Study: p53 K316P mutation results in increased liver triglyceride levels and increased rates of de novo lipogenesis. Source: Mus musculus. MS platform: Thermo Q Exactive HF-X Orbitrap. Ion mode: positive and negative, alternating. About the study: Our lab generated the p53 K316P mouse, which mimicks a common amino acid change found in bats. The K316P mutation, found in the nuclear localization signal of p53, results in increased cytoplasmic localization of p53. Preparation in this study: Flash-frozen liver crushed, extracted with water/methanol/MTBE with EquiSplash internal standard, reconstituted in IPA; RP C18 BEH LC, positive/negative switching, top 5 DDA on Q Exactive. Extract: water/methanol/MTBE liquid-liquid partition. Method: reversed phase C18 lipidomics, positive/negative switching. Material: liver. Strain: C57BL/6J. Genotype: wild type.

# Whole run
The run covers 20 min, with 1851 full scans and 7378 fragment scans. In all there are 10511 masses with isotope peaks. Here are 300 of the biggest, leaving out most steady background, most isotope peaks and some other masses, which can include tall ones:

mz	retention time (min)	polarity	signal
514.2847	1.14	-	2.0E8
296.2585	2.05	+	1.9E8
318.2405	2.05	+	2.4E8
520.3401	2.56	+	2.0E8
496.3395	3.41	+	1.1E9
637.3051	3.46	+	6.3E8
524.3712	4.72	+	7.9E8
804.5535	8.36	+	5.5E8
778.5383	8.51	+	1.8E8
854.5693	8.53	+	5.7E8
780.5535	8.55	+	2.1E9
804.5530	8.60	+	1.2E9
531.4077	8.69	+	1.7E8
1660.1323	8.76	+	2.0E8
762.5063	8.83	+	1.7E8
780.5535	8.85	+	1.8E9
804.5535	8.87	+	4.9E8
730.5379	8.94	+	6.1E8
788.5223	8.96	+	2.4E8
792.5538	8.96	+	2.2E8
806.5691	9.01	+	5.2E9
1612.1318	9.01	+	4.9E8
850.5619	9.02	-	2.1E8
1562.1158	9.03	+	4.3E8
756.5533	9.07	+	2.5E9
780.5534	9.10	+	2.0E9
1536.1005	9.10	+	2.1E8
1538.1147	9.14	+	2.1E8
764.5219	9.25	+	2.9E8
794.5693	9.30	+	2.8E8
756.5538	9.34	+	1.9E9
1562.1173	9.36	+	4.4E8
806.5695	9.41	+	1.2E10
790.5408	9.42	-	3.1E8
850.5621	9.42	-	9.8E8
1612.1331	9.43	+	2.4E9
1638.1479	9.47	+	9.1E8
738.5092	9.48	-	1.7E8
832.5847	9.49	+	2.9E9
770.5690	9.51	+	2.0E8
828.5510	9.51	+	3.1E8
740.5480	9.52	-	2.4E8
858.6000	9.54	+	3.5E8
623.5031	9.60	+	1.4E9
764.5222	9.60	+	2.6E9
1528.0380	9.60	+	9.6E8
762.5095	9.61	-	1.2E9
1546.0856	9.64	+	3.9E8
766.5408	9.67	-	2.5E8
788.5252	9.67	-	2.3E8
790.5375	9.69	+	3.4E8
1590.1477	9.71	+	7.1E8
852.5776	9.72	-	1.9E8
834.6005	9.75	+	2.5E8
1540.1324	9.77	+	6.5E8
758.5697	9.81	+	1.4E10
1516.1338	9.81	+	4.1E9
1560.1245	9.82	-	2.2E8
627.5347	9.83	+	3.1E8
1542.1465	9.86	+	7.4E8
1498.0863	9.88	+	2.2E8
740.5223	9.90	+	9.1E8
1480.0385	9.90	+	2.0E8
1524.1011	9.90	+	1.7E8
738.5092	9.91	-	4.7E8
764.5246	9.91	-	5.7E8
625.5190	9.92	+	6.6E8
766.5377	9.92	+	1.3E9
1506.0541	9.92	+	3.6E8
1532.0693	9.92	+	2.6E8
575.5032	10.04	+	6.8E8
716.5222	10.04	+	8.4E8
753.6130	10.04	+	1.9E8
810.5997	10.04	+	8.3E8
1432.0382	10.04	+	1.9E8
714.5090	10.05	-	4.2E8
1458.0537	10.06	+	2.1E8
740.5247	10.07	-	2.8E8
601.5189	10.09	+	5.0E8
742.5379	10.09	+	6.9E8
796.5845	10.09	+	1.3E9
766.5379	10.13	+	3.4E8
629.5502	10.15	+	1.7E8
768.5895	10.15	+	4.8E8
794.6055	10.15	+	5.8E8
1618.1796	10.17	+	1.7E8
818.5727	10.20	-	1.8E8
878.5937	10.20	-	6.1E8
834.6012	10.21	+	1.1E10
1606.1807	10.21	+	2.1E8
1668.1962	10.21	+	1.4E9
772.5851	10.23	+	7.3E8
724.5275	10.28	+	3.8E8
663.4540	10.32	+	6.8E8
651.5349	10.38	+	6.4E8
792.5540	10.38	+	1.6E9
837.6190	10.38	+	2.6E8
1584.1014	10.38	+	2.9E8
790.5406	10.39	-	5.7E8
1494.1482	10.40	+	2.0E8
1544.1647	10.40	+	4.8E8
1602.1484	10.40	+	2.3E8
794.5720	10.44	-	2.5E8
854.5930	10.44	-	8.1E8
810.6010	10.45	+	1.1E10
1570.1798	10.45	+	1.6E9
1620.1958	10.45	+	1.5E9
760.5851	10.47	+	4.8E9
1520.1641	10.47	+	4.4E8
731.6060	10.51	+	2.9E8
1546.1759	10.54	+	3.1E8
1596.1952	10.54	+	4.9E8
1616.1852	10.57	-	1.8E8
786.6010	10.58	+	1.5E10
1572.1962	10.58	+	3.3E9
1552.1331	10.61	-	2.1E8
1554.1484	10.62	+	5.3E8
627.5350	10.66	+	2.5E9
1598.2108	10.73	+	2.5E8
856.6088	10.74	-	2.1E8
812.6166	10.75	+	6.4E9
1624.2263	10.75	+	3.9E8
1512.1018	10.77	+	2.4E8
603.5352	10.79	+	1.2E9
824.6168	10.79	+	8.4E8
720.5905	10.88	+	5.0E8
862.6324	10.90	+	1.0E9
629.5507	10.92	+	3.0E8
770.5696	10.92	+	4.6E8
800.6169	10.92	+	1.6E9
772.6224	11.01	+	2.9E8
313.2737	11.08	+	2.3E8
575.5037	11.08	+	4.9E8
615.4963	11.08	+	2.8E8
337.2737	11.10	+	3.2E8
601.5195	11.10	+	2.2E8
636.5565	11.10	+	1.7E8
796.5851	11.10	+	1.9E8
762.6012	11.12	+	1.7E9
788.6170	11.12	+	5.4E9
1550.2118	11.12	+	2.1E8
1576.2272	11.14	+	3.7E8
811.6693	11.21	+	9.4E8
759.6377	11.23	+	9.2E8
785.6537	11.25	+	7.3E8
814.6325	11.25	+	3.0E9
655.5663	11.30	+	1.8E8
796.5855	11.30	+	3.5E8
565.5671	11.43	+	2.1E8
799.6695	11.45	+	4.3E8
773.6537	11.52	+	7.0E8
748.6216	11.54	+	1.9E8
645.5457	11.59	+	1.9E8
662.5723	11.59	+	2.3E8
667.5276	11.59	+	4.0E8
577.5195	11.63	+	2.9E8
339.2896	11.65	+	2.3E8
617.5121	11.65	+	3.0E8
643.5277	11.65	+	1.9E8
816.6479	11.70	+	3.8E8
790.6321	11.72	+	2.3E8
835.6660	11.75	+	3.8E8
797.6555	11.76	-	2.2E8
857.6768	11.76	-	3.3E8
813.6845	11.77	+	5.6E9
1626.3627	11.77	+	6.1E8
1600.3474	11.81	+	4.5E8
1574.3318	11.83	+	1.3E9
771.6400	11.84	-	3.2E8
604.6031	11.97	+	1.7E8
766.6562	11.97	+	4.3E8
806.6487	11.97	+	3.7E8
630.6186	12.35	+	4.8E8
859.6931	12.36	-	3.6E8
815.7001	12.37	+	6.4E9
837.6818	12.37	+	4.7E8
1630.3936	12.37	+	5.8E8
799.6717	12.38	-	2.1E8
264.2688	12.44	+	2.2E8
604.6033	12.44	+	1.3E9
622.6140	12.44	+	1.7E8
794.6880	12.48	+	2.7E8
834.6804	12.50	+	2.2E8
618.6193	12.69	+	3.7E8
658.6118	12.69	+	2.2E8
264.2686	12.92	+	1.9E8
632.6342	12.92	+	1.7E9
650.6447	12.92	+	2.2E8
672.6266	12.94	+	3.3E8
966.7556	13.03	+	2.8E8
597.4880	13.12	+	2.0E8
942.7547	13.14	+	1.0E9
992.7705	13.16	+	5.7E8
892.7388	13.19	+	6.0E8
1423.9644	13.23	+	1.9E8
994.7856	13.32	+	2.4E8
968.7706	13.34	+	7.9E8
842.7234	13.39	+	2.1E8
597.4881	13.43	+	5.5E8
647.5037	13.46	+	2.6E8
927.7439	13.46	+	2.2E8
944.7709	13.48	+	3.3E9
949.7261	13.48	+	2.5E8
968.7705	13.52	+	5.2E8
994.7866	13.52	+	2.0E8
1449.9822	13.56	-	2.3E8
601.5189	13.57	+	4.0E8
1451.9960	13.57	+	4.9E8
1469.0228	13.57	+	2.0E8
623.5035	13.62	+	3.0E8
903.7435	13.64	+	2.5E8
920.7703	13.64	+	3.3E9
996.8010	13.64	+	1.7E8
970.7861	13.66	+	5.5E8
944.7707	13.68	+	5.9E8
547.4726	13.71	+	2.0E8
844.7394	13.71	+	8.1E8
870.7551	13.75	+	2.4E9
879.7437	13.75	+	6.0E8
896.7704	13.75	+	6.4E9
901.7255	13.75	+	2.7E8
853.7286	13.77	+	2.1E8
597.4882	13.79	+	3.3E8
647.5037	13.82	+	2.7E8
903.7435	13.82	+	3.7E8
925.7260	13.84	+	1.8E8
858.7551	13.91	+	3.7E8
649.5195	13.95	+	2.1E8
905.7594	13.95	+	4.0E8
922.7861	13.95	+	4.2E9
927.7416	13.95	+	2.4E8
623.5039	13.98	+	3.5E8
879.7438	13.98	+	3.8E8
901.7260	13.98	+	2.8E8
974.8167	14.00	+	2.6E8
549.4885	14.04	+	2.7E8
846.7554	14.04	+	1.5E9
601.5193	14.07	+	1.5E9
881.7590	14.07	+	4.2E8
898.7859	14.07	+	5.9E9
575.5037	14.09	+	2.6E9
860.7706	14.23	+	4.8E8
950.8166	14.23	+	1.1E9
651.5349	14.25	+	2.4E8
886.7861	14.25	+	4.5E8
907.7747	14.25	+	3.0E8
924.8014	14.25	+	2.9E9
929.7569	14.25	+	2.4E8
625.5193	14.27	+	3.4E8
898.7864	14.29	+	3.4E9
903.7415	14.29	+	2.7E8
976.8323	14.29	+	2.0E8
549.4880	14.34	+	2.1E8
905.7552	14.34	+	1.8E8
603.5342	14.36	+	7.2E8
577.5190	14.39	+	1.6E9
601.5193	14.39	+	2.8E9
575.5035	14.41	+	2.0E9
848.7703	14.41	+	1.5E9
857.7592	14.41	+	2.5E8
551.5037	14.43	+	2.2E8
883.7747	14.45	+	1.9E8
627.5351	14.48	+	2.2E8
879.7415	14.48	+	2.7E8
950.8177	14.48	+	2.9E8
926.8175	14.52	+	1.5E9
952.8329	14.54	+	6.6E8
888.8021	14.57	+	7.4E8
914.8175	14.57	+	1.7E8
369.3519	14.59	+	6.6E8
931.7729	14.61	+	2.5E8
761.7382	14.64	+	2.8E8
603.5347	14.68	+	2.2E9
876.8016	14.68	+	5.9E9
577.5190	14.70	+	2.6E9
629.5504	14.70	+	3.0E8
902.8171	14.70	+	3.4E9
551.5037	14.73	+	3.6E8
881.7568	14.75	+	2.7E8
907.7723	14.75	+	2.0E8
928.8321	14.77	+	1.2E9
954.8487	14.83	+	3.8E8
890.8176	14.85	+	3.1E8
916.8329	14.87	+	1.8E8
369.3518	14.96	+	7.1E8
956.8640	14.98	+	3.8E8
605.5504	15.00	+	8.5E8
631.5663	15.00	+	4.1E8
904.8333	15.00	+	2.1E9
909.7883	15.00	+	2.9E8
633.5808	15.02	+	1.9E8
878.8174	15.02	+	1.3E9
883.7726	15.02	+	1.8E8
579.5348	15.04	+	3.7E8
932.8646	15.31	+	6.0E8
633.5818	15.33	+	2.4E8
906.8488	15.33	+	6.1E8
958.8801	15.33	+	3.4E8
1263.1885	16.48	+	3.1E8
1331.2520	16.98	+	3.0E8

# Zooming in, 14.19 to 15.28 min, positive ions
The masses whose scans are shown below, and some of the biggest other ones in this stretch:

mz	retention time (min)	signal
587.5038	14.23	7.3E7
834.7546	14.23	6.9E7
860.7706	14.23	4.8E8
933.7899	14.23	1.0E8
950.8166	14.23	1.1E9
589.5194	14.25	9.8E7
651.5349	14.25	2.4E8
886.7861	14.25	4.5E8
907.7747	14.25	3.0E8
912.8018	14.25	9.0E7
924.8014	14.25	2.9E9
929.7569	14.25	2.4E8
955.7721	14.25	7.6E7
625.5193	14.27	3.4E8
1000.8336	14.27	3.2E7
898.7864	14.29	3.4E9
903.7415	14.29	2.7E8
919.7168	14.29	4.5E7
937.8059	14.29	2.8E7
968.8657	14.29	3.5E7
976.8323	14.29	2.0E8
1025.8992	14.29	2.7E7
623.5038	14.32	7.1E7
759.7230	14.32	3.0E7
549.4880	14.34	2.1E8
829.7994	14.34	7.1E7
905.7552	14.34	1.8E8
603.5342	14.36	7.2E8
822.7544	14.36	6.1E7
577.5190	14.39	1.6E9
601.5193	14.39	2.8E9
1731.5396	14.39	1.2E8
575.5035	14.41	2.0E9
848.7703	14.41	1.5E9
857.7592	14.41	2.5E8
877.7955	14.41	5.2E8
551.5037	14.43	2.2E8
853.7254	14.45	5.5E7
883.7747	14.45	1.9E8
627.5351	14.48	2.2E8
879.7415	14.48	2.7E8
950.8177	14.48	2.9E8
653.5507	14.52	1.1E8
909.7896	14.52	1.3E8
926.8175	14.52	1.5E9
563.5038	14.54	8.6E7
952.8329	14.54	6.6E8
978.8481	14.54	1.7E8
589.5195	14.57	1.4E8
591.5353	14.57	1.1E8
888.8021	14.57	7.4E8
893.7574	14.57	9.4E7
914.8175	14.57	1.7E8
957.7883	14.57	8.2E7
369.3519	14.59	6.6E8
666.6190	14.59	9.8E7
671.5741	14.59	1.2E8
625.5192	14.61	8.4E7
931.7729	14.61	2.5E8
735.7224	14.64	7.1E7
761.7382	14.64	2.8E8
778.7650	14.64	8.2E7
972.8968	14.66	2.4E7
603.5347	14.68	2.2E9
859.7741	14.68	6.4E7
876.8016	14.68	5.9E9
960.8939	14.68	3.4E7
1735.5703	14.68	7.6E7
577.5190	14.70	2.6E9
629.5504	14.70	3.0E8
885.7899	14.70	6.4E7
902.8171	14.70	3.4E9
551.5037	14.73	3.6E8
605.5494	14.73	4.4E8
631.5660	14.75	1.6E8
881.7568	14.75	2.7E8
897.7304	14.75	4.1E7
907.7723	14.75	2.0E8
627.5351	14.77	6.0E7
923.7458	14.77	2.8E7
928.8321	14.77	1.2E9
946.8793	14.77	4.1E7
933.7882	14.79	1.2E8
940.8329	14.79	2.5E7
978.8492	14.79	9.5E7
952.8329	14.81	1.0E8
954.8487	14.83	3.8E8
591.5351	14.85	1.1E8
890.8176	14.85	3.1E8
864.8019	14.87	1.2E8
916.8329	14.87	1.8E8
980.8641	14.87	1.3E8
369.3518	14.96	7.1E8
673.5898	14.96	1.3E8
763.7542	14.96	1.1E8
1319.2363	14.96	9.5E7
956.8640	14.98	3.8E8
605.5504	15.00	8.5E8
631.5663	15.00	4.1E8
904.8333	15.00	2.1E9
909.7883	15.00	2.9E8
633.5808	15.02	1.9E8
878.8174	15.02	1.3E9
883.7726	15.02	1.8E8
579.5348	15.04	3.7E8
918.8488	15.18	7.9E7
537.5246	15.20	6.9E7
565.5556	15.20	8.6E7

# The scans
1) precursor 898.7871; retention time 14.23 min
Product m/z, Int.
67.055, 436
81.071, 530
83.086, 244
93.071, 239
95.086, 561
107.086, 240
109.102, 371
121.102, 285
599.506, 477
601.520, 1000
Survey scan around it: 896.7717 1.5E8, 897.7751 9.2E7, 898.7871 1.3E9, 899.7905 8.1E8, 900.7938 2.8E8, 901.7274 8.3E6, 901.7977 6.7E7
triacylglycerol; TG 54:5; C57H100O6; [M+NH4]+.
Fragment ions:
67.055: C5H7+
81.071: C6H9+
83.086: C6H11+
93.071: C7H9+
95.086: C7H11+
107.086: C8H11+
109.102: C8H13+
121.102: C9H13+
599.506: C39H67O4+
601.520: C39H69O4+

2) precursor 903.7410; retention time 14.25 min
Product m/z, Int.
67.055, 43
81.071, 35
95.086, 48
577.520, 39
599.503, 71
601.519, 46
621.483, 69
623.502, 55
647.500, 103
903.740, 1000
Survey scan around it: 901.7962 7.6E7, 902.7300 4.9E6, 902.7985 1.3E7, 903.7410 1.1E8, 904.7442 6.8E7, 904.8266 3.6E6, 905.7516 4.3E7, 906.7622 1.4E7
Elutes with scan 1, and together they fit one molecule, C57H100O6, as [M+NH4]+ there and [M+Na]+ here. That would make the ion C57H100NaO6+.
Fragment ions:
67.055: C5H7+
81.071: C6H9+
95.086: C7H11+
623.502: C39H68NaO4+
903.740: C57H100NaO6+ (precursor)

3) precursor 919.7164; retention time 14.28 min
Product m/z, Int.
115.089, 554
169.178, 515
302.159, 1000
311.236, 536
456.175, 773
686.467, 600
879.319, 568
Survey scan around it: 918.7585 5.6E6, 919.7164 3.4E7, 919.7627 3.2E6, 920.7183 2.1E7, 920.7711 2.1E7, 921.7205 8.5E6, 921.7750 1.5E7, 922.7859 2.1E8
Elutes with scan 1, and together they fit one molecule, C57H100O6, as [M+NH4]+ there and [M+K]+ here. So this ion is probably C57H100KO6+.

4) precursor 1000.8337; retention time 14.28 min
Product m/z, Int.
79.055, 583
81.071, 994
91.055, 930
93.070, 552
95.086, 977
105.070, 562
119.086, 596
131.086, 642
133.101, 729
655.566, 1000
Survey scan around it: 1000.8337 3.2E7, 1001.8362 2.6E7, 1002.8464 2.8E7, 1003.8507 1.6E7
Ion formula C65H110NO6+; adduct and structure open. (p = 0.98). Likely class: Glycerolipids.
Fragment ions:
79.055: C6H7+
81.071: C6H9+
91.055: C7H7+
93.070: C7H9+
95.086: C7H11+
105.070: C8H9+
119.086: C9H11+
131.086: C10H11+
133.101: C10H13+
655.566: C43H75O4+

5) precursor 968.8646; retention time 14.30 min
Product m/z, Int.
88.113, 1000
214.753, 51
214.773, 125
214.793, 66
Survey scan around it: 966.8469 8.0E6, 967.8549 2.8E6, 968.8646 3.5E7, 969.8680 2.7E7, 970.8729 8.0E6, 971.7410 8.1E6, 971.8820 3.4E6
Best ion formula, uncertain: C62H114NO6+. A better scan would help confirm this. (p = 0.86)

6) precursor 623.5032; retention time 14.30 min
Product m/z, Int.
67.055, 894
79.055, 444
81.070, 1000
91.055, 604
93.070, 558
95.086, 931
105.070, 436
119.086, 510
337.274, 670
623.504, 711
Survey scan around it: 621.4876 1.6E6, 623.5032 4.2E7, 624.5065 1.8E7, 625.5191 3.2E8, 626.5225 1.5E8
Best ion formula, uncertain: C41H67O4+.
Fragment ions:
67.055: C5H7+
79.055: C6H7+
81.070: C6H9+
91.055: C7H7+
93.070: C7H9+
95.086: C7H11+
105.070: C8H9+
119.086: C9H11+
337.274: C21H37O3+
623.504: C41H67O4+ (precursor)

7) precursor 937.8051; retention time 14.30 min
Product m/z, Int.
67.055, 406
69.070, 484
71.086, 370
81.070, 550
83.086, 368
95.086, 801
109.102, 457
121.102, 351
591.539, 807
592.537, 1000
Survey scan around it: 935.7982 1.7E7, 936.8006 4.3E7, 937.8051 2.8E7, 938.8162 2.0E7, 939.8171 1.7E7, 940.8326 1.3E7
Ion formula C60H106NO6+; adduct and structure open. (p = 0.98) Likely class: Glycerolipids. The selected precursor is its M+1 isotope peak.

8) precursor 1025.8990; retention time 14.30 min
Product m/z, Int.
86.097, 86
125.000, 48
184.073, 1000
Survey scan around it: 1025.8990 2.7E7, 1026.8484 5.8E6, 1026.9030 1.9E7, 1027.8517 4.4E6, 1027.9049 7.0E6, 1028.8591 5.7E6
[M+H]+ of C61H121N2O7P; a weak lead is CCCCCCCCCCCCC=CC(OC(=O)CCCCCCCCCCCCCCCCCCCCC)C(COP(=O)(O)OCC[N+](C)(C)C)NC(=O)CCCCCCCCCCCCCCCC or something close to it. (p = 0.51). Likely class: Organonitrogen compounds.
Fragment ions:
86.097: C5H12N+
125.000: C2H6O4P+
184.073: C5H15NO4P+

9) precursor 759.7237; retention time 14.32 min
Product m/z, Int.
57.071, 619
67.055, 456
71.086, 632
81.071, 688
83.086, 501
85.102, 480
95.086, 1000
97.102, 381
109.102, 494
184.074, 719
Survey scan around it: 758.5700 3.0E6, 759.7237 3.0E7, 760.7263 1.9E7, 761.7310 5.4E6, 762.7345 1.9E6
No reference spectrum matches. No confident formula. Small ions: 109.102 C8H13+, 97.102 C7H13+, 95.086 C7H11+, 85.102 C6H13+, 83.086 C6H11+, 81.071 C6H9+, 71.086 C5H11+, 67.055 C5H7+, 57.071 C4H9+.

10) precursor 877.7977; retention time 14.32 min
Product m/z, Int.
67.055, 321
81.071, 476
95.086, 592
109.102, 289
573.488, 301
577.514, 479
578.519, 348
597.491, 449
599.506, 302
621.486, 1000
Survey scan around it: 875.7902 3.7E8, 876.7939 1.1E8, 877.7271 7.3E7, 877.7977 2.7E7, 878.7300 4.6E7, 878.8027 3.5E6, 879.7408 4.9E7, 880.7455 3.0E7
Ion formula C54H105N2O6+; adduct and structure open. This ion alone may not settle the call. (p = 0.96) The spectrum may be mixed.
Fragment ions:
67.055: C5H7+
81.071: C6H9+
95.086: C7H11+
109.102: C8H13+
573.488: C32H65N2O6+
578.519: C36H68NO4+

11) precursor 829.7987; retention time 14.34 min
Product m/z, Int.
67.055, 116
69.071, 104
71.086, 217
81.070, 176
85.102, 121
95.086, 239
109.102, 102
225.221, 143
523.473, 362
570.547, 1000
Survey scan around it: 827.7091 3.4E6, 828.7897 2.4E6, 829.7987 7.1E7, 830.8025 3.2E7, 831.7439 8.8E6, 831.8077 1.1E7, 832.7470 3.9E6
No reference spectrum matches. No confident formula. Small ions: 109.102 C8H13+, 95.086 C7H11+, 85.102 C6H13+, 81.070 C6H9+, 71.086 C5H11+, 69.071 C5H9+, 67.055 C5H7+.

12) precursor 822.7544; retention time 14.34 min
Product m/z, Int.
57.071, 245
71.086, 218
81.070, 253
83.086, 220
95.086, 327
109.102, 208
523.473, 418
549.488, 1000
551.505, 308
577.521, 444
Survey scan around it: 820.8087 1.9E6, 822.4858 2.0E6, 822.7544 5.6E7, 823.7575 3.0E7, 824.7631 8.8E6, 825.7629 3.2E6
[M+NH4]+ of TG 48:1, C51H96O6 (rule-based lipid annotation).
Fragment ions:
57.071: C4H9+
71.086: C5H11+
81.070: C6H9+
83.086: C6H11+
95.086: C7H11+
109.102: C8H13+
523.473: C33H63O4+
549.488: C35H65O4+
551.505: C35H67O4+
577.521: C37H69O4+

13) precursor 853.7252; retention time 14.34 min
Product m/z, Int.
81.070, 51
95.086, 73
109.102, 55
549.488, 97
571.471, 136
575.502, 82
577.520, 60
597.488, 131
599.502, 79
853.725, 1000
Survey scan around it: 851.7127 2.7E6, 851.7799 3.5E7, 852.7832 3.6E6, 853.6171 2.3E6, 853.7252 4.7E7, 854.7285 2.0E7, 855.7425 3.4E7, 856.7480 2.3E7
Likely formula C53H98O6 ([M+Na]+, ion C53H98NaO6+). (p = 0.91). Likely class: Glycerolipids.
Fragment ions:
81.070: C6H9+
95.086: C7H11+
109.102: C8H13+
571.471: C35H64NaO4+
575.502: C35H68NaO4+
597.488: C37H66NaO4+
599.502: C37H68NaO4+
853.725: C53H98NaO6+ (precursor)

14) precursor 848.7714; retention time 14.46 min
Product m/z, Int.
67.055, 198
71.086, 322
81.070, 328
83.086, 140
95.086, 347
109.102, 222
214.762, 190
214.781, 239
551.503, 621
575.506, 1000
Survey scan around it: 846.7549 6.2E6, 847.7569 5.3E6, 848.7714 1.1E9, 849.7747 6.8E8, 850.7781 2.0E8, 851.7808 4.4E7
Elutes with scan 13, and together they fit one molecule, C53H98O6, as [M+Na]+ there and [M+NH4]+ here. Lipid: TG 50:2 (C53H98O6, [M+NH4]+).
Fragment ions:
67.055: C5H7+
71.086: C5H11+
81.070: C6H9+
83.086: C6H11+
95.086: C7H11+
109.102: C8H13+
575.506: C37H67O4+

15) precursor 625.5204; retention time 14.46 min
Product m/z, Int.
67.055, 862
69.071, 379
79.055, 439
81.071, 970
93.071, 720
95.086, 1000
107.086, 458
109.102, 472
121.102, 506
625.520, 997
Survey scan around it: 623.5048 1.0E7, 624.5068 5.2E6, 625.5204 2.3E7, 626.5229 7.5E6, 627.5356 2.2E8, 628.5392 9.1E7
Likely formula C41H70O5 ([M+H-H2O]+, ion C41H69O4+). (p = 0.86). Likely class: Glycerolipids.
Fragment ions:
67.055: C5H7+
69.071: C5H9+
79.055: C6H7+
81.071: C6H9+
93.071: C7H9+
95.086: C7H11+
107.086: C8H11+
109.102: C8H13+
121.102: C9H13+
625.520: C41H69O4+ (precursor)

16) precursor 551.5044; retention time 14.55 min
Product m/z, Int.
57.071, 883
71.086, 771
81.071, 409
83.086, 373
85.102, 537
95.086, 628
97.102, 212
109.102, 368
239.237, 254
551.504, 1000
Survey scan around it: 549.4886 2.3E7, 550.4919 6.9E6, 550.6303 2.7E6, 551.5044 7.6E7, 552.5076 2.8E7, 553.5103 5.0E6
Best ion formula, uncertain: C35H67O4+.
Fragment ions:
57.071: C4H9+
71.086: C5H11+
81.071: C6H9+
83.086: C6H11+
85.102: C6H13+
95.086: C7H11+
97.102: C7H13+
109.102: C8H13+
239.237: C16H31O+
551.504: C35H67O4+ (precursor)

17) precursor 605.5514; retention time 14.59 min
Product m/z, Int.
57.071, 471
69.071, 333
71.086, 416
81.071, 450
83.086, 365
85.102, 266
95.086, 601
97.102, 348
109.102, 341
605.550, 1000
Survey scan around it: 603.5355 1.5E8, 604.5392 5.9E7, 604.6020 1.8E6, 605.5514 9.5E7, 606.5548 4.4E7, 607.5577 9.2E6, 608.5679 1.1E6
Ion formula C39H73O4+; adduct and structure open. (p = 1.00). Likely class: Glycerolipids.
Fragment ions:
57.071: C4H9+
69.071: C5H9+
71.086: C5H11+
81.071: C6H9+
83.086: C6H11+
85.102: C6H13+
95.086: C7H11+
97.102: C7H13+
109.102: C8H13+
605.550: C39H73O4+ (precursor)

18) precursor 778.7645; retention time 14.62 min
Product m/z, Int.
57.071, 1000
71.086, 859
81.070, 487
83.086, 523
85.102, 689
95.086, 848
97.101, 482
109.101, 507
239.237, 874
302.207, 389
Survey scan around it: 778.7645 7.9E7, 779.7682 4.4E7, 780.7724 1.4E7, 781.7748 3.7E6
Likely formula C50H96O4 ([M+NH4]+, ion C50H100NO4+). (p = 0.92).
Fragment ions:
57.071: C4H9+
71.086: C5H11+
81.070: C6H9+
83.086: C6H11+
85.102: C6H13+
95.086: C7H11+
97.101: C7H13+
109.101: C8H13+
239.237: C16H31O+

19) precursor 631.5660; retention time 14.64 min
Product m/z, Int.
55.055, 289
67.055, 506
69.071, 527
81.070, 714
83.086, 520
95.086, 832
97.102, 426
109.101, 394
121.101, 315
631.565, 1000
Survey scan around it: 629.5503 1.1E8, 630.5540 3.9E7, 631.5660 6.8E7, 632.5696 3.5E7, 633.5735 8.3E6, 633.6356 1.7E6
Ion formula C41H75O4+; adduct and structure open. (p = 0.97). Likely class: Glycerolipids.
Fragment ions:
55.055: C4H7+
67.055: C5H7+
69.071: C5H9+
81.070: C6H9+
83.086: C6H11+
95.086: C7H11+
97.102: C7H13+
109.101: C8H13+
121.101: C9H13+
631.565: C41H75O4+ (precursor)

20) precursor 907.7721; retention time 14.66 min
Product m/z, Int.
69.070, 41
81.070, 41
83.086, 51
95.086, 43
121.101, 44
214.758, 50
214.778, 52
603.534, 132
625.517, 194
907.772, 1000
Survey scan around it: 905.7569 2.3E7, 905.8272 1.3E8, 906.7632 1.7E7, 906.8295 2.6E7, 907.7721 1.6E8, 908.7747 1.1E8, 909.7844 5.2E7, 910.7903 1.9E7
Best ion formula, uncertain: C57H104NaO6+.
Fragment ions:
69.070: C5H9+
81.070: C6H9+
83.086: C6H11+
95.086: C7H11+
121.101: C9H13+
625.517: C39H70NaO4+
907.772: C57H104NaO6+ (precursor)

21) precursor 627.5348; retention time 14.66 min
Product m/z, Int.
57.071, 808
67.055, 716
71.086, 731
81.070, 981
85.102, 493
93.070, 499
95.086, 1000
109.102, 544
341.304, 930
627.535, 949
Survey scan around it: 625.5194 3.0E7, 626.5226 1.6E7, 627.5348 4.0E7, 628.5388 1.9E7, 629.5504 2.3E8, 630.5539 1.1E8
Best ion formula, uncertain: C41H71O4+. (p = 0.51).
Fragment ions:
57.071: C4H9+
67.055: C5H7+
71.086: C5H11+
81.070: C6H9+
85.102: C6H13+
93.070: C7H9+
95.086: C7H11+
109.102: C8H13+
627.535: C41H71O4+ (precursor)

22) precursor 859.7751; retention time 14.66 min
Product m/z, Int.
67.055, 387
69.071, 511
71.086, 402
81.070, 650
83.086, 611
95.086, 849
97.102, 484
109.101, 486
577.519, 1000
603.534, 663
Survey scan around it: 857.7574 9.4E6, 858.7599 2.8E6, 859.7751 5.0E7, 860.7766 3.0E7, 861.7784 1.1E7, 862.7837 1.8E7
Likely formula C55H102O6 ([M+H]+, ion C55H103O6+). (p = 0.97). Likely class: Glycerolipids.
Fragment ions:
67.055: C5H7+
69.071: C5H9+
71.086: C5H11+
81.070: C6H9+
83.086: C6H11+
95.086: C7H11+
97.102: C7H13+
109.101: C8H13+
577.519: C37H69O4+
603.534: C39H71O4+

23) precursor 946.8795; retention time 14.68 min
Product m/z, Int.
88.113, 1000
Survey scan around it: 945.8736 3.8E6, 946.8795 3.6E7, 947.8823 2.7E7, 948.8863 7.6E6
Best ion formula, uncertain: C60H116NO6+. (p = 0.72)

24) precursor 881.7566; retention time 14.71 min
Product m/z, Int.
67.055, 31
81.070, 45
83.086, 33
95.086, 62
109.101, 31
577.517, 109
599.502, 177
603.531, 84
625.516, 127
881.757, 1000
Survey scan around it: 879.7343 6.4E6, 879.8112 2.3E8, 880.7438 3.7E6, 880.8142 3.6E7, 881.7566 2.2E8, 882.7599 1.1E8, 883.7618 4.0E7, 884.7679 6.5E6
Likely formula C55H102O6 ([M+Na]+, ion C55H102NaO6+). (p = 0.94). Likely class: Glycerolipids.
Fragment ions:
67.055: C5H7+
81.070: C6H9+
83.086: C6H11+
95.086: C7H11+
109.101: C8H13+
577.517: C35H70NaO4+
599.502: C37H68NaO4+
625.516: C39H70NaO4+
881.757: C55H102NaO6+ (precursor)

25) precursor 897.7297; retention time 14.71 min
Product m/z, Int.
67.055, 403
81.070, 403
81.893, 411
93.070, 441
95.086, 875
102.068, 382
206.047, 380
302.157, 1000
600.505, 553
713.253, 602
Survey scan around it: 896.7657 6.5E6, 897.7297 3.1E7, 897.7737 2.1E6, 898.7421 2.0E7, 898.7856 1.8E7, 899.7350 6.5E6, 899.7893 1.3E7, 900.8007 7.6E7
Comes out with scan 24, and together they fit one molecule, C55H102O6, as [M+Na]+ there and [M+K]+ here. The ion is then C55H102KO6+.

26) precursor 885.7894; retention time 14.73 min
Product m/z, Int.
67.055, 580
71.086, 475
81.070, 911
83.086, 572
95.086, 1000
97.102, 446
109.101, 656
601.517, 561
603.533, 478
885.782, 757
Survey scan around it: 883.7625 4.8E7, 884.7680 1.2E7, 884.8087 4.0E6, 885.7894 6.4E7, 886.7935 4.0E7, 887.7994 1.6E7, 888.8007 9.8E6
Comes out with scan 20, and the two masses fit one molecule, C57H104O6, as [M+Na]+ there and [M+H]+ here. C57H104O6, [M+H]+: TG 54:3 or an isomer (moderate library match). Belongs to triacylglycerol.
Fragment ions:
67.055: C5H7+
81.070: C6H9+
83.086: C6H11+
95.086: C7H11+
97.102: C7H13+
109.101: C8H13+

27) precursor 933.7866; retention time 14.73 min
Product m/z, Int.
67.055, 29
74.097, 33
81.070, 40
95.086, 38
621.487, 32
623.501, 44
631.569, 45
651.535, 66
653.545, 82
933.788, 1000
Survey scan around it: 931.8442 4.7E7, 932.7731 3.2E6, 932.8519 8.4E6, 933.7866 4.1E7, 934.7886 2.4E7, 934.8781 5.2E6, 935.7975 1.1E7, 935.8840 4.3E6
Best ion formula, uncertain: C59H106NaO6+. (p = 0.50).
Fragment ions:
67.055: C5H7+
81.070: C6H9+
95.086: C7H11+
621.487: C39H66NaO4+
623.501: C39H68NaO4+
631.569: C41H75O4+
933.788: C59H106NaO6+ (precursor)

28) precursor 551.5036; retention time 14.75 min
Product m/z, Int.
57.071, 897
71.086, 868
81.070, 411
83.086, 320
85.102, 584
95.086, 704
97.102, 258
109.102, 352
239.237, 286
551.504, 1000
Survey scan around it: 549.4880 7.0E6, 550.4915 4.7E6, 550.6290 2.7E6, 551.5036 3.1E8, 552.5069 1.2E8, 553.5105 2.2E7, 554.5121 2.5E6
Ion formula C35H67O4+; adduct and structure open. (p = 1.00). Likely class: Glycerolipids.
Fragment ions:
57.071: C4H9+
71.086: C5H11+
81.070: C6H9+
83.086: C6H11+
85.102: C6H13+
95.086: C7H11+
97.102: C7H13+
109.102: C8H13+
239.237: C16H31O+
551.504: C35H67O4+ (precursor)

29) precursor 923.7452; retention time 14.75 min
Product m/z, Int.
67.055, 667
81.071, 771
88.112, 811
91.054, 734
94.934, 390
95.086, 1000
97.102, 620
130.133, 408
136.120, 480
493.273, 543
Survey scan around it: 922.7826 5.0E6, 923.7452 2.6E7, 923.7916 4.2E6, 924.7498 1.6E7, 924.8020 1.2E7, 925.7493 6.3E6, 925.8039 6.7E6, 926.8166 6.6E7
Comes out with scan 20, and the two masses fit one molecule, C57H104O6, as [M+Na]+ there and [M+K]+ here. The ion is then C57H104KO6+.
Fragment ions:
67.055: C5H7+
81.071: C6H9+
91.054: C7H7+
95.086: C7H11+
97.102: C7H13+

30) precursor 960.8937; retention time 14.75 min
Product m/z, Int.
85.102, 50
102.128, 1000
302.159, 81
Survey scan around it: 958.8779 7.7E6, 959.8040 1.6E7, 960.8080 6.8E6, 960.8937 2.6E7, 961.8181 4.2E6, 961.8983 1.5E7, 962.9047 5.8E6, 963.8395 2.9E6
Best ion formula, uncertain: C61H118NO6+. (p = 0.59).
Fragment ions:
85.102: C6H13+

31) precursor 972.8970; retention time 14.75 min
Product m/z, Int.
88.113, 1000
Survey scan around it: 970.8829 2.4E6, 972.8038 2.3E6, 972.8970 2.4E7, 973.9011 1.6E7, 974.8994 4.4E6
Best ion formula, uncertain: C62H118NO6+. (p = 0.81) Likely class: Glycerolipids.

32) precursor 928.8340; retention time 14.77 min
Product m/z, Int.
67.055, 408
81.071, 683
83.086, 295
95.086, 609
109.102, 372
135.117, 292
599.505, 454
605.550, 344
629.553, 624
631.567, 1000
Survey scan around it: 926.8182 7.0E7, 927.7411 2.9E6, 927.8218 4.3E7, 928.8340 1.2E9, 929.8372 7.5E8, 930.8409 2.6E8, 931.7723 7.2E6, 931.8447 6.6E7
triacylglycerol; TG 56:4; C59H106O6; [M+NH4]+.
Fragment ions:
67.055: C5H7+
81.071: C6H9+
83.086: C6H11+
95.086: C7H11+
109.102: C8H13+
135.117: C10H15+
599.505: C39H67O4+
629.553: C41H73O4+
631.567: C41H75O4+

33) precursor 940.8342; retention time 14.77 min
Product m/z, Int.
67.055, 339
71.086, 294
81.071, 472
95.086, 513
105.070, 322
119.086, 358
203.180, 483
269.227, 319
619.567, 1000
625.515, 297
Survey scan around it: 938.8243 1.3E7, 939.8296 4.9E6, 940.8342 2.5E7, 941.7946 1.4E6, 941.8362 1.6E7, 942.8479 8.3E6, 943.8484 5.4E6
Likely formula C60H106O6 ([M+NH4]+, ion C60H110NO6+). (p = 0.98). Likely class: Glycerolipids.
Fragment ions:
67.055: C5H7+
71.086: C5H11+
81.071: C6H9+
95.086: C7H11+
105.070: C8H9+
119.086: C9H11+
203.180: C15H23+
269.227: C20H29+
619.567: C40H75O4+

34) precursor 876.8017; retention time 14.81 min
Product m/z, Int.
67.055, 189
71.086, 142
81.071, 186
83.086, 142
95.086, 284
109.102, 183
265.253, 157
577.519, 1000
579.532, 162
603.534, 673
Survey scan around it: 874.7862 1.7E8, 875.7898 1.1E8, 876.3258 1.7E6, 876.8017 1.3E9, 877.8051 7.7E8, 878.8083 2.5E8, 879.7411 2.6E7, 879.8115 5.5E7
Comes out with scan 22, and the two masses fit one molecule, C55H102O6, as [M+H]+ there and [M+NH4]+ here. [M+NH4]+ of TG 52:2, C55H102O6 (rule-based lipid annotation). Only the total of carbons and double bonds is known.
Fragment ions:
67.055: C5H7+
71.086: C5H11+
81.071: C6H9+
83.086: C6H11+
95.086: C7H11+
109.102: C8H13+
265.253: C18H33O+
577.519: C37H69O4+
603.534: C39H71O4+

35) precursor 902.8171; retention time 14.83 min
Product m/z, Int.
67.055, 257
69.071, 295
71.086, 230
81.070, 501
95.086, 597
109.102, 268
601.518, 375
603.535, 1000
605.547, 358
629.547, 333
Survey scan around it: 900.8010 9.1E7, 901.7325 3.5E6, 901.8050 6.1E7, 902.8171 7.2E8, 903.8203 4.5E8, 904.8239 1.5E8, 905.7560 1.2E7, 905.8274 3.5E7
Comes out with scan 26, and together they fit one molecule, C57H104O6, as [M+H]+ there and [M+NH4]+ here. [M+NH4]+ of TG 54:3, C57H104O6 (rule-based lipid annotation).
Fragment ions:
67.055: C5H7+
69.071: C5H9+
71.086: C5H11+
81.070: C6H9+
95.086: C7H11+
109.102: C8H13+
603.535: C39H71O4+

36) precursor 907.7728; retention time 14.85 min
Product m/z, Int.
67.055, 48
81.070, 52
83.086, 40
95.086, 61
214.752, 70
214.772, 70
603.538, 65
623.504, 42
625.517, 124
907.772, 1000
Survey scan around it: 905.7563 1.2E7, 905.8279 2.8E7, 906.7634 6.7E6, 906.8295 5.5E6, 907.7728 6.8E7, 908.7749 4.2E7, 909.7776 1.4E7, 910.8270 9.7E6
Appears at about the same time as scan 35, and together they fit one molecule, C57H104O6, as [M+NH4]+ there and [M+Na]+ here. That would make the ion C57H104NaO6+.
Fragment ions:
67.055: C5H7+
81.070: C6H9+
83.086: C6H11+
95.086: C7H11+
603.538: C39H71O4+
623.504: C39H68NaO4+
625.517: C39H70NaO4+
907.772: C57H104NaO6+ (precursor)

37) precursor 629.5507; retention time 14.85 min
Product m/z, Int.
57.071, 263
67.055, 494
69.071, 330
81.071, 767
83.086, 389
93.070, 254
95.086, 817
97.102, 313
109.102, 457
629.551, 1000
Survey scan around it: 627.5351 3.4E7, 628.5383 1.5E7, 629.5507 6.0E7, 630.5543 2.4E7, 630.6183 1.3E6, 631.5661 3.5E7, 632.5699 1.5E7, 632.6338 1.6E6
Appears at about the same time as scan 32, whose fragments include this mass, so it may be a piece broken off in the ion source. Going by this scan only: Best ion formula, uncertain: C41H73O4+. (p = 0.74).
Fragment ions:
57.071: C4H9+
67.055: C5H7+
69.071: C5H9+
81.071: C6H9+
83.086: C6H11+
93.070: C7H9+
95.086: C7H11+
97.102: C7H13+
109.102: C8H13+
629.551: C41H73O4+ (precursor)

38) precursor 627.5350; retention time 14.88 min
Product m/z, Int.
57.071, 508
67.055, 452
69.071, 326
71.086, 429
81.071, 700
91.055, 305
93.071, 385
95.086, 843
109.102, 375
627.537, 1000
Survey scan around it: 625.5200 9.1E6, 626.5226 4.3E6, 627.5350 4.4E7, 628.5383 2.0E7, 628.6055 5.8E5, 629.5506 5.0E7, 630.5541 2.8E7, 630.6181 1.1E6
Likely formula C41H72O5 ([M+H-H2O]+, ion C41H71O4+). (p = 0.86). Likely class: Glycerolipids.
Fragment ions:
57.071: C4H9+
67.055: C5H7+
69.071: C5H9+
71.086: C5H11+
81.071: C6H9+
91.055: C7H7+
93.071: C7H9+
95.086: C7H11+
109.102: C8H13+
627.537: C41H71O4+ (precursor)

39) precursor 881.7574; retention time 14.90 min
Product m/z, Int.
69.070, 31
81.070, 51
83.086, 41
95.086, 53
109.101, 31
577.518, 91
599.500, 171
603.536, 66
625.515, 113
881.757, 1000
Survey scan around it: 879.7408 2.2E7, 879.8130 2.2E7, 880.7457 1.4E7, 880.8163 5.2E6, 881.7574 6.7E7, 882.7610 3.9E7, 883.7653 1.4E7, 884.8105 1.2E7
Ion formula C55H102NaO6+; adduct and structure open. (p = 0.98). Likely class: Glycerolipids.
Fragment ions:
69.070: C5H9+
81.070: C6H9+
83.086: C6H11+
95.086: C7H11+
109.101: C8H13+
577.518: C35H70NaO4+
881.757: C55H102NaO6+ (precursor)

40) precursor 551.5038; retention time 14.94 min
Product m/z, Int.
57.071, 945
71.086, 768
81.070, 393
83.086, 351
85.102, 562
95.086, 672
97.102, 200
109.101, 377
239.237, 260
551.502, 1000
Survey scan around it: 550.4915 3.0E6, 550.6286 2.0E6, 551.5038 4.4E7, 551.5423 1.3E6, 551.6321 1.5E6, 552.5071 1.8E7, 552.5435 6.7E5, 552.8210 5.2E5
Best ion formula, uncertain: C35H67O4+.
Fragment ions:
57.071: C4H9+
71.086: C5H11+
81.070: C6H9+
83.086: C6H11+
85.102: C6H13+
95.086: C7H11+
97.102: C7H13+
109.101: C8H13+
551.502: C35H67O4+ (precursor)

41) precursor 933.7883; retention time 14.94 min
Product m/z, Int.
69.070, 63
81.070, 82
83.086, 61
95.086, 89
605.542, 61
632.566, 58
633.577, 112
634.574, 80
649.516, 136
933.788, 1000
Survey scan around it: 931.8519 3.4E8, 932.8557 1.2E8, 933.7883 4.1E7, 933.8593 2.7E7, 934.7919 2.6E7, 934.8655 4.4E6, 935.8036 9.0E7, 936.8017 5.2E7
Appears at about the same time as scan 32, and the two masses fit one molecule, C59H106O6, as [M+NH4]+ there and [M+Na]+ here. That would make the ion C59H106NaO6+.
Fragment ions:
69.070: C5H9+
81.070: C6H9+
83.086: C6H11+
95.086: C7H11+
649.516: C41H70NaO4+
933.788: C59H106NaO6+ (precursor)

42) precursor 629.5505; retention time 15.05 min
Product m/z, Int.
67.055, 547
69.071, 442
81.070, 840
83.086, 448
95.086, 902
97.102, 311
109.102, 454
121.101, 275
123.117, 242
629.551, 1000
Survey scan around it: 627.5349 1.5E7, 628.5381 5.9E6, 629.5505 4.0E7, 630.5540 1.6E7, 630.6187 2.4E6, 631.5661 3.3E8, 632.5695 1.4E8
This mass peaks at the same time as that of scan 32, whose fragments include this mass, so it may be a piece formed before the scan. From this scan alone: Best ion formula, uncertain: C41H73O4+.
Fragment ions:
67.055: C5H7+
69.071: C5H9+
81.070: C6H9+
83.086: C6H11+
95.086: C7H11+
97.102: C7H13+
109.102: C8H13+
121.101: C9H13+
123.117: C9H15+
629.551: C41H73O4+ (precursor)

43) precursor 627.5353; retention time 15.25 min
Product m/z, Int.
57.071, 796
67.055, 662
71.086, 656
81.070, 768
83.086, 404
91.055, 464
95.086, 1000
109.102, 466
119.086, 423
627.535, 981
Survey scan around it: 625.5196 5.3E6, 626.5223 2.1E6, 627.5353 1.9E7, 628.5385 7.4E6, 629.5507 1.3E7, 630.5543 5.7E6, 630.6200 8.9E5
Likely formula C41H72O5 ([M+H-H2O]+, ion C41H71O4+). (p = 0.85). Likely class: Glycerolipids.
Fragment ions:
57.071: C4H9+
67.055: C5H7+
71.086: C5H11+
81.070: C6H9+
83.086: C6H11+
91.055: C7H7+
95.086: C7H11+
109.102: C8H13+
119.086: C9H11+
627.535: C41H71O4+ (precursor)

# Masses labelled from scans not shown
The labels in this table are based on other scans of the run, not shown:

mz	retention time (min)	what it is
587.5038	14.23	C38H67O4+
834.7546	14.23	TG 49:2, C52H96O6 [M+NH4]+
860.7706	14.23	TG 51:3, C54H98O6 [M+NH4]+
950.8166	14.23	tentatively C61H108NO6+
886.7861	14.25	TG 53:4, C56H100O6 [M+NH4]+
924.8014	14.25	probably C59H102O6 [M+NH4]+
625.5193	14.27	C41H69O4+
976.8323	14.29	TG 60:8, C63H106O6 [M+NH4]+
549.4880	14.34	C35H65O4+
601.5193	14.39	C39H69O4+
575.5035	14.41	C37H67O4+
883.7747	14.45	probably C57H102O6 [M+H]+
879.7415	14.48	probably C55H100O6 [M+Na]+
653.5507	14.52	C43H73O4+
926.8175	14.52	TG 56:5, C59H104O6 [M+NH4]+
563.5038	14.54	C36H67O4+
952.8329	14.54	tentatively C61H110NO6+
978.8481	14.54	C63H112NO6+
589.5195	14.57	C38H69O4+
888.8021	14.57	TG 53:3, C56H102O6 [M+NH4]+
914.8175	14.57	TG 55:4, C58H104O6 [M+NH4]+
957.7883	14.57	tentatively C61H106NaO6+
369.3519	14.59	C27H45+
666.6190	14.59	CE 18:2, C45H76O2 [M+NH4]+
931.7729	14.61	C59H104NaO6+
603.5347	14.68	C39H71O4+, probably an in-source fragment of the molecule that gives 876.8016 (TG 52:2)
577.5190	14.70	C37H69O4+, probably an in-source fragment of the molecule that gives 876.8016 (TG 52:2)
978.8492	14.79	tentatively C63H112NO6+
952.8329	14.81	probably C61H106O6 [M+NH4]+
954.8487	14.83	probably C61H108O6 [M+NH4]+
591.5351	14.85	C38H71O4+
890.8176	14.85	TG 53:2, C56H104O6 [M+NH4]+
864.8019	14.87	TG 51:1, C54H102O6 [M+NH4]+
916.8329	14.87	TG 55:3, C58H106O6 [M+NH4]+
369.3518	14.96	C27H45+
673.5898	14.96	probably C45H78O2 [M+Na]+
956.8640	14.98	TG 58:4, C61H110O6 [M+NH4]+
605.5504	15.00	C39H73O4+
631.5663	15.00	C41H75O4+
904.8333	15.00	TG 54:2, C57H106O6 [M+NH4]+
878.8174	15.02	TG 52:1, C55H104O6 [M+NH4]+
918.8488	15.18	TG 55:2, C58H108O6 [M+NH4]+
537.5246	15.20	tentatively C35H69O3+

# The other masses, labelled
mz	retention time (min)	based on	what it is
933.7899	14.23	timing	probably [M+H]+ of the molecule that gives 950.8166 (tentatively C61H104O6)
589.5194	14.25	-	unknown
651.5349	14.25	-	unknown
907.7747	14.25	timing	probably [M+H]+ of the molecule that gives 924.8014 (C59H102O6)
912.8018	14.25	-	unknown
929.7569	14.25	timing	probably [M+Na]+ of the molecule that gives 924.8014 (C59H102O6)
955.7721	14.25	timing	probably [M+Na]+ of the molecule that gives 950.8166 (tentatively C61H104O6)
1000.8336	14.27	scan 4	C65H110NO6+
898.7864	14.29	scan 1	TG 54:5, C57H100O6 [M+NH4]+
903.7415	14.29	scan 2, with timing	probably [M+Na]+ of the molecule that gives 898.7864 (TG 54:5)
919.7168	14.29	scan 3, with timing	probably [M+K]+ of the molecule that gives 898.7864 (TG 54:5)
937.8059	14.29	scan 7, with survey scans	probably an isotope peak of 936.8012
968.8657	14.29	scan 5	tentatively C62H114NO6+
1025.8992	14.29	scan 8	tentatively CCCCCCCCCCCCC=CC(OC(=O)CCCCCCCCCCCCCCCCCCCCC)C(COP(=O)(O)OCC[N+](C)(C)C)NC(=O)CCCCCCCCCCCCCCCC or an isomer, C61H121N2O7P [M+H]+
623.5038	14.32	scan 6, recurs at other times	tentatively C41H67O4+ (perhaps background, or a peak's tail)
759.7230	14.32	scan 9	unknown
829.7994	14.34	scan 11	unknown
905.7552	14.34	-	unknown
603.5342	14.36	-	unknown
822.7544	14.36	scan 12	TG 48:1, C51H96O6 [M+NH4]+
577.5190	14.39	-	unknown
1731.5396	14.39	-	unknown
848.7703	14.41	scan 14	TG 50:2, C53H98O6 [M+NH4]+
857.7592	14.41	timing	probably [M+H]+ of the molecule that gives 879.7415 (C55H100O6)
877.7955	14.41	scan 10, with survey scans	probably an isotope peak of 874.7862, and not the ion that its scan alone suggests
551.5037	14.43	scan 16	tentatively C35H67O4+
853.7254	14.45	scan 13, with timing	probably [M+Na]+ of the molecule that gives 848.7703 (TG 50:2)
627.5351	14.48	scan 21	tentatively C41H71O4+
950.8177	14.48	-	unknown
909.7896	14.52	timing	probably [M+H]+ of the molecule that gives 926.8175 (TG 56:5)
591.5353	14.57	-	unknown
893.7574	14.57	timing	probably [M+Na]+ of the molecule that gives 888.8021 (TG 53:3)
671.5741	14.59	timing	probably [M+Na]+ of the molecule that gives 666.6190 (CE 18:2)
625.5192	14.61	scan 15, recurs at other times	probably C41H70O5 [M+H-H2O]+ (perhaps background, or a peak's tail)
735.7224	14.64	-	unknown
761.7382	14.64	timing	probably [M+H]+ of the molecule that gives 778.7650 (C50H96O4)
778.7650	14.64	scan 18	probably C50H96O4 [M+NH4]+
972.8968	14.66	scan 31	tentatively C62H118NO6+
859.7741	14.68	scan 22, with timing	probably [M+H]+ of the molecule that gives 876.8016 (TG 52:2)
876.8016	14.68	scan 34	TG 52:2, C55H102O6 [M+NH4]+
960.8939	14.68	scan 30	tentatively C61H118NO6+
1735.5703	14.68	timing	probably [2M+NH4]+ of the molecule that gives 876.8016 (TG 52:2)
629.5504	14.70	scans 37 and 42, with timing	C41H73O4+, probably an in-source fragment of the molecule that gives 928.8321 (TG 56:4)
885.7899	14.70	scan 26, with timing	probably [M+H]+ of the molecule that gives 902.8171 (TG 54:3)
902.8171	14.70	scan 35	TG 54:3, C57H104O6 [M+NH4]+
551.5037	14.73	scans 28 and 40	C35H67O4+
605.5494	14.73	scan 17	C39H73O4+
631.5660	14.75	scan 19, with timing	C41H75O4+, probably an in-source fragment of the molecule that gives 928.8321 (TG 56:4)
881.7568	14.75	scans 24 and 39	probably C55H102O6 [M+Na]+
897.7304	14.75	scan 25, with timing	probably [M+K]+ of the molecule that gives 881.7568 (C55H102O6)
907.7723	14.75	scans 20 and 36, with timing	probably [M+Na]+ of the molecule that gives 902.8171 (TG 54:3)
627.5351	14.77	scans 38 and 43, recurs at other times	probably C41H72O5 [M+H-H2O]+ (perhaps background, or a peak's tail)
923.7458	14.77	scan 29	tentatively C57H104KO6+
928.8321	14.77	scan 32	TG 56:4, C59H106O6 [M+NH4]+
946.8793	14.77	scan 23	tentatively C60H116NO6+
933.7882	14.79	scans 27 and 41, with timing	probably [M+Na]+ of the molecule that gives 928.8321 (TG 56:4)
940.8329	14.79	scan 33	probably C60H106O6 [M+NH4]+
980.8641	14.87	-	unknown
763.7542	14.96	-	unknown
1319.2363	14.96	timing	probably [2M+NH4]+ of the molecule that gives 673.5898 (C45H78O2)
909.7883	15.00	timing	probably [M+Na]+ of the molecule that gives 904.8333 (TG 54:2)
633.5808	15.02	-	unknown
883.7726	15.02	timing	probably [M+Na]+ of the molecule that gives 878.8174 (TG 52:1)
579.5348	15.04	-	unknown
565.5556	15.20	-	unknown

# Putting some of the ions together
- At 14.23 min, 3 masses probably come from one molecule, C61H104O6: 950.8166 [M+NH4]+, 933.7899 [M+H]+ and 955.7721 [M+Na]+.
- At 14.25 min, 3 masses probably come from one molecule, C59H102O6: 924.8014 [M+NH4]+, 907.7747 [M+H]+ and 929.7569 [M+Na]+.
- At 14.29 min, 3 masses probably come from one molecule, TG 54:5 (C57H100O6): 898.7864 [M+NH4]+, 903.7415 [M+Na]+ and 919.7168 [M+K]+.
- At 14.41 min, 2 masses probably come from one molecule, TG 50:2 (C53H98O6): 848.7703 [M+NH4]+ and 853.7254 [M+Na]+.
- At 14.48 min, 2 masses probably come from one molecule, C55H100O6: 879.7415 [M+Na]+ and 857.7592 [M+H]+.
- At 14.52 min, 2 masses probably come from one molecule, TG 56:5 (C59H104O6): 926.8175 [M+NH4]+ and 909.7896 [M+H]+.
- At 14.57 min, 2 masses probably come from one molecule, TG 53:3 (C56H102O6): 888.8021 [M+NH4]+ and 893.7574 [M+Na]+.
- At 14.59 min, 2 masses probably come from one molecule, CE 18:2 (C45H76O2): 666.6190 [M+NH4]+ and 671.5741 [M+Na]+.
- At 14.64 min, 2 masses probably come from one molecule, C50H96O4: 778.7650 [M+NH4]+ and 761.7382 [M+H]+.
- At 14.68 min, 5 masses probably come from one molecule, TG 52:2 (C55H102O6): 876.8016 [M+NH4]+, 859.7741 [M+H]+, 1735.5703 [2M+NH4]+, 577.5190 fragment and 603.5347 fragment.
- At 14.70 min, 3 masses probably come from one molecule, TG 54:3 (C57H104O6): 902.8171 [M+NH4]+, 885.7899 [M+H]+ and 907.7723 [M+Na]+.
- At 14.75 min, 2 masses probably come from one molecule, C55H102O6: 881.7568 [M+Na]+ and 897.7304 [M+K]+.
- At 14.77 min, 4 masses probably come from one molecule, TG 56:4 (C59H106O6): 928.8321 [M+NH4]+, 933.7882 [M+Na]+, 629.5504 fragment and 631.5660 fragment.
- At 14.96 min, 2 masses probably come from one molecule, C45H78O2: 673.5898 [M+Na]+ and 1319.2363 [2M+NH4]+.
- At 15.00 min, 2 masses probably come from one molecule, TG 54:2 (C57H106O6): 904.8333 [M+NH4]+ and 909.7883 [M+Na]+.
- At 15.02 min, 2 masses probably come from one molecule, TG 52:1 (C55H104O6): 878.8174 [M+NH4]+ and 883.7726 [M+Na]+.